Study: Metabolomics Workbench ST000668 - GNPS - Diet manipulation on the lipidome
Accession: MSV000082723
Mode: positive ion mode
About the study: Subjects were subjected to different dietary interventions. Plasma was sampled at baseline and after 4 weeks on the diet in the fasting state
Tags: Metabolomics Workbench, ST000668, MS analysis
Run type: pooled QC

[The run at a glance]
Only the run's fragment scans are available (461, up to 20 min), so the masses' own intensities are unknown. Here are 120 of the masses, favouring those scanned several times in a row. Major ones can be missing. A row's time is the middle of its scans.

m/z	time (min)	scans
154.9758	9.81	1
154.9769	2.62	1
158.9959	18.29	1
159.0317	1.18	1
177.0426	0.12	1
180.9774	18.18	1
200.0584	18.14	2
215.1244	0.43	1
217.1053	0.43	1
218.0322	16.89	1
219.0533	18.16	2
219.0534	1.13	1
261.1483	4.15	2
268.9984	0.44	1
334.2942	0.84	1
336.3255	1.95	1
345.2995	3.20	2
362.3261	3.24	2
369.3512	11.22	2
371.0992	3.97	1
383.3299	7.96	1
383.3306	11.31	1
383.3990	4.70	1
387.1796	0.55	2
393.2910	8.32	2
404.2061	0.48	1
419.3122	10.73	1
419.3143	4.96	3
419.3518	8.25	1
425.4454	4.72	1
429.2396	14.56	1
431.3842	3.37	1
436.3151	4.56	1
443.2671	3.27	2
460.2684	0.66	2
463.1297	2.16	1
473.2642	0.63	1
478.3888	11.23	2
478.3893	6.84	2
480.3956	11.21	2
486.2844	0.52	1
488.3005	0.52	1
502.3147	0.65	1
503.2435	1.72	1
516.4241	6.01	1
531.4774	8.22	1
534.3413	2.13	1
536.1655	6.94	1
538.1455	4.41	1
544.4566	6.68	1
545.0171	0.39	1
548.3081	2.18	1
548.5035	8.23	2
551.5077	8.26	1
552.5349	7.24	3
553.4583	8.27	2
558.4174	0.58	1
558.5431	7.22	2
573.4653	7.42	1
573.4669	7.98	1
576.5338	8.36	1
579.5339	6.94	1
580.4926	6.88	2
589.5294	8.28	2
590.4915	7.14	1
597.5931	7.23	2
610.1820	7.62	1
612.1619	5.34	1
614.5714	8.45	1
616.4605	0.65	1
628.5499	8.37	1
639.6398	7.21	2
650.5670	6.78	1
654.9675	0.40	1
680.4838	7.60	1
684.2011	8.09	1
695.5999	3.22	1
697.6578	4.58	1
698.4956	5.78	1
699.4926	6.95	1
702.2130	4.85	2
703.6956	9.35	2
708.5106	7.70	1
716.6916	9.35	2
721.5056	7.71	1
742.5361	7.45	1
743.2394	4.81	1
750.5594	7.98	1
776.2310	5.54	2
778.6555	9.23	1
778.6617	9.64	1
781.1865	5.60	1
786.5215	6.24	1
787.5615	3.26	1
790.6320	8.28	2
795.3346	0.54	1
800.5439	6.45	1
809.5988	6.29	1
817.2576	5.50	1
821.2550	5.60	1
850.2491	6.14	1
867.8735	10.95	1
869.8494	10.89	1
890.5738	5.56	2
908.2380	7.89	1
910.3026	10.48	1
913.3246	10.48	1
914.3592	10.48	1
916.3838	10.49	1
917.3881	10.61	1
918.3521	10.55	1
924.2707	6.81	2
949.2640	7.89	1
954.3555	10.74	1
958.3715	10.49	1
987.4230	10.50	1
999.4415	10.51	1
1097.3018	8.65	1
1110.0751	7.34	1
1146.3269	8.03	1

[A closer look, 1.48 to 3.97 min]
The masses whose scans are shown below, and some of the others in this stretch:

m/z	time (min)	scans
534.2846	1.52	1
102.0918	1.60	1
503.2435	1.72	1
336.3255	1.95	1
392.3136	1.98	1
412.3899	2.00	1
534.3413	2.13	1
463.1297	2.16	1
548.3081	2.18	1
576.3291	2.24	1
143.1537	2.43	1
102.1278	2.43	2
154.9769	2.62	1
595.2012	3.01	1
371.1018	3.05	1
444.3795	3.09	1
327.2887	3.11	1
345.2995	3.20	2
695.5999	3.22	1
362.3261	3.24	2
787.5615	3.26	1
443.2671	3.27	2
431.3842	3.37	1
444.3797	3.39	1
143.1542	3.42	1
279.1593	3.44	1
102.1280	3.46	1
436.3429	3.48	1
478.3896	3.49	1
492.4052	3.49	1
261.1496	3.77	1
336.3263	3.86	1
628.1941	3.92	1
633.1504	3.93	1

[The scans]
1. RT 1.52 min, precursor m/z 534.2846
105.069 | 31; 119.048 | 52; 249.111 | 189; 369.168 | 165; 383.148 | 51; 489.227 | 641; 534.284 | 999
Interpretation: Candidate ion formulas, none certain: C27H45NNaO6S+, score 0.11. Neutral losses: C2H7N to 489.227.

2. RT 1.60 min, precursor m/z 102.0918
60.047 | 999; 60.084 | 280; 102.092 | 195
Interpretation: Ion formula probably C5H12NO+. This scan alone may not settle the call. Some main peaks are unassigned, so the spectrum may be mixed.

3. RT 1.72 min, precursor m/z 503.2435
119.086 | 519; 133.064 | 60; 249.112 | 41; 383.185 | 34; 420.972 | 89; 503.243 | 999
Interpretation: Candidate ion formulas, none certain: C31H35O6+, score 0.19; C22H40NaO11+, score 0.17. By mass alone: 119.086 C9H11+.

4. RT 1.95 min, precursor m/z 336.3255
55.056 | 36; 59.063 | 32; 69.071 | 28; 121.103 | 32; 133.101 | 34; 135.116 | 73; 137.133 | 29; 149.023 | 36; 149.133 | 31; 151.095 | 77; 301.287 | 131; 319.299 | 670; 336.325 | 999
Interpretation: Ion formula probably C22H42NO+.
Annotated peaks:
69.071 C5H9+
133.101 C10H13+
135.116 C10H15+
137.133 C10H17+ (loss of C12H25NO)
149.133 C11H17+ (loss of C11H25NO)
301.287 C22H37+ (loss of H2O + NH3)
319.299 C22H39O+ (loss of NH3)
336.325 precursor

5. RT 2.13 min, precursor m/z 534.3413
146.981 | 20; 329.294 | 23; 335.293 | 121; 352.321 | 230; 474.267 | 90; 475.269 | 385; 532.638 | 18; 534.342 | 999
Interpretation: Candidate ion formulas, none certain: C30H48NO7+, score 0.37. Neutral losses: C3H9N to 475.269.

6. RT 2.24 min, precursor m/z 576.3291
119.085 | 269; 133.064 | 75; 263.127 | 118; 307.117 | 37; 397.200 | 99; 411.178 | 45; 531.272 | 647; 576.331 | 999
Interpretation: Candidate ion formulas, none certain: C28H51NO9P+, score 0.23; C35H46NO6+, score 0.13. Neutral losses: C2H7N to 531.272. By mass alone: 119.085 C9H11+.

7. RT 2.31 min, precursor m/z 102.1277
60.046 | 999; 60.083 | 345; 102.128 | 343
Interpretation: Ion formula probably C6H16N+. Some main peaks are unassigned, so the spectrum may be mixed.

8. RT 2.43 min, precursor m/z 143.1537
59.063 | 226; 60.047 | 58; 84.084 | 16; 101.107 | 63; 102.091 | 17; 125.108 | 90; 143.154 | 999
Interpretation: Ion formula probably C8H19N2+. The call may need more than this one scan.

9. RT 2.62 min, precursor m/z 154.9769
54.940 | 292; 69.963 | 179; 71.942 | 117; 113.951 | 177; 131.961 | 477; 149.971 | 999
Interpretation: Likely inorganic or metal-containing ion.

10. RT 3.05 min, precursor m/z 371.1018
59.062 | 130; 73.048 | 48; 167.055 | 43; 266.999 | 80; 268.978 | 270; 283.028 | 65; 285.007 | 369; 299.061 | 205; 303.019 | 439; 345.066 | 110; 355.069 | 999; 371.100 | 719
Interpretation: Likely siloxane background ion.

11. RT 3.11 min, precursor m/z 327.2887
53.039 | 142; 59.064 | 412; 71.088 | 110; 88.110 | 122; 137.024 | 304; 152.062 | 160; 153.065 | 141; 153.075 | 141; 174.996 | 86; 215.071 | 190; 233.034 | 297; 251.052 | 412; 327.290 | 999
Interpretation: Ion formula probably C20H39O3+. This scan alone may not settle the call.

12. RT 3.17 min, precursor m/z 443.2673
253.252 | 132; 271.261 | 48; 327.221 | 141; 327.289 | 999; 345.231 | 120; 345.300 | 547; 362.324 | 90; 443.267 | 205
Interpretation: Candidate ion formulas, none certain: C20H45O6P2+, score 0.21.

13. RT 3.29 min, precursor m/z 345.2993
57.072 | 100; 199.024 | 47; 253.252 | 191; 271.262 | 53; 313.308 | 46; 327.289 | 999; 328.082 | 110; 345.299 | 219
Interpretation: A weak lead: MG 17:0, C20H40O4, [M+H]+.
Annotated peaks:
253.252 C17H33O+ (loss of C3H8O3)
271.262 C17H35O2+ (loss of C3H6O2)
327.289 C20H39O3+ (loss of H2O)
345.299 precursor

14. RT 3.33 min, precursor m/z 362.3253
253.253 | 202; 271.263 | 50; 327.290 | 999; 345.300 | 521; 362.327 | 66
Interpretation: Appears at about the same time as scan 13, and together they fit one molecule, C20H40O4, as [M+H]+ there and [M+NH4]+ here. Likely the lipid MG 17:0 (C20H40O4, [M+NH4]+).
Annotated peaks:
253.253 C17H33O+
271.263 C17H35O2+ (loss of C3H9NO2)
327.290 C20H39O3+ (loss of H2O + NH3)
345.300 C20H41O4+ (loss of NH3)
362.327 precursor

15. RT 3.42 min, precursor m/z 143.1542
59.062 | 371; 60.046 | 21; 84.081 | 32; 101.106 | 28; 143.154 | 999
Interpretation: Likely formula C8H18N2 ([M+H]+, ion C8H19N2+).

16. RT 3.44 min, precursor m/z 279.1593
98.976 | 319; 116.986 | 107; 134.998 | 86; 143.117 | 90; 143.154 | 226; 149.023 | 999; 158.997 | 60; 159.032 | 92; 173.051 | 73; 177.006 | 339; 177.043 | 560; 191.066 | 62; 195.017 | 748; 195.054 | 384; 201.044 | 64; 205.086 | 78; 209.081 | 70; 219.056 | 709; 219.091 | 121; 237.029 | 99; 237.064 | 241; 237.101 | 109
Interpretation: Likely formula C16H22O4 ([M+H]+, ion C16H23O4+). Some main peaks are unassigned, so the spectrum may be mixed.

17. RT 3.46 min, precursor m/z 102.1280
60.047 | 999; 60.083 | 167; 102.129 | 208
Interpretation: Ion formula probably C6H16N+. Some main peaks are unassigned, so the spectrum may be mixed.

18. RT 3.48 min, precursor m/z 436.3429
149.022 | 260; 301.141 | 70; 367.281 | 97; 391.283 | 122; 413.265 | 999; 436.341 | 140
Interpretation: Composition C26H46NO4+; not identified further. This scan alone may not settle the call. Some main peaks are unassigned, so the spectrum may be mixed.

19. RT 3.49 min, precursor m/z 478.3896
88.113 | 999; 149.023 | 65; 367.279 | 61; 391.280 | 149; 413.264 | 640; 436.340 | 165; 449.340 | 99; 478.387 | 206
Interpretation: Ion formula probably C29H52NO4+. This scan alone may not settle the call.
Annotated peaks:
88.113 C5H14N+
149.023 C8H5O3+
436.340 C26H46NO4+ (loss of C3H6)
478.387 precursor

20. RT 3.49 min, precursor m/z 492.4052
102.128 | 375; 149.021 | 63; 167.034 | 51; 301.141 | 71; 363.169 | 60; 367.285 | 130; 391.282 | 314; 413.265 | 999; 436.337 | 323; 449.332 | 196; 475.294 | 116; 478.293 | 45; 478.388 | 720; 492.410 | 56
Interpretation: Ion formula probably C30H54NO4+. This scan alone may not settle the call. Some main peaks are unassigned, so the spectrum may be mixed.

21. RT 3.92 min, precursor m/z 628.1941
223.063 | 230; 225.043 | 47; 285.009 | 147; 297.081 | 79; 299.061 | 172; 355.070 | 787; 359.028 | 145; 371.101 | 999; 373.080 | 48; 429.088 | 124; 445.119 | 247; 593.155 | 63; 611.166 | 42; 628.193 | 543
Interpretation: Likely siloxane background ion.

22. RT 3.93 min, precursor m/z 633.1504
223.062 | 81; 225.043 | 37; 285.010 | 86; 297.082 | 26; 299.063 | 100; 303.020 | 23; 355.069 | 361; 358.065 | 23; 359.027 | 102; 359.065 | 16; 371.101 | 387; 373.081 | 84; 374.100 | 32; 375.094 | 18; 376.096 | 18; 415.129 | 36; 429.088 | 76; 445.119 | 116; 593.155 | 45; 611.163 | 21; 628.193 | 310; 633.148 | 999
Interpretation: Likely siloxane background ion.

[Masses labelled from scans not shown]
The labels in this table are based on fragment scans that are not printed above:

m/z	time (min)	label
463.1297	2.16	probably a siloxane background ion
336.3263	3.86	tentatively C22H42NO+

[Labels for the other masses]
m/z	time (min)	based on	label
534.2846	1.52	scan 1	no label
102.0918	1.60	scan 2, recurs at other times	tentatively C5H12NO+ (the spectrum may be mixed) (perhaps background, or a peak's tail)
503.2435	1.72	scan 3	no label
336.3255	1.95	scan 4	tentatively C22H42NO+
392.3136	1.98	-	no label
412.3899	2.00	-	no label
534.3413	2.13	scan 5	no label
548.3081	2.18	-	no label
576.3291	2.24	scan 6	no label
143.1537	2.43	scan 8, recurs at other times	tentatively C8H19N2+ (perhaps background, or a peak's tail)
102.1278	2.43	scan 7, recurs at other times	tentatively C6H16N+ (the spectrum may be mixed) (perhaps background, or a peak's tail)
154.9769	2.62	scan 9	probably an inorganic or metal-containing ion
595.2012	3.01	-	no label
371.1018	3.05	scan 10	probably a siloxane background ion
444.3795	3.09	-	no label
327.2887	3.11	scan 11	tentatively C20H39O3+
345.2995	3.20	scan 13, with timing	probably [M+H]+ of the molecule that gives 362.3261 (likely MG 17:0)
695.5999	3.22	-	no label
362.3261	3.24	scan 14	likely MG 17:0, C20H40O4 [M+NH4]+
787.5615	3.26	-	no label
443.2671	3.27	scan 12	no label
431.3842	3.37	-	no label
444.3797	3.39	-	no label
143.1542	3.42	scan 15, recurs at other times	probably C8H18N2 [M+H]+ (perhaps background, or a peak's tail)
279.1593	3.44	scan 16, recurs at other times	probably C16H22O4 [M+H]+ (the spectrum may be mixed) (perhaps background, or a peak's tail)
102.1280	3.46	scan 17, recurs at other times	tentatively C6H16N+ (the spectrum may be mixed) (perhaps background, or a peak's tail)
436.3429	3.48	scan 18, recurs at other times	probably C26H46NO4+ (the spectrum may be mixed) (perhaps background, or a peak's tail)
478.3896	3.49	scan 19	tentatively C29H52NO4+
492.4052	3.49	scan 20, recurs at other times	tentatively C30H54NO4+ (the spectrum may be mixed) (perhaps background, or a peak's tail)
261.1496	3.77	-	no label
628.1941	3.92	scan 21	probably a siloxane background ion
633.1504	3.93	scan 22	probably a siloxane background ion

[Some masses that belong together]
- At 3.24 min, 2 masses probably come from one molecule, likely MG 17:0 (C20H40O4): 362.3261 [M+NH4]+ and 345.2995 [M+H]+.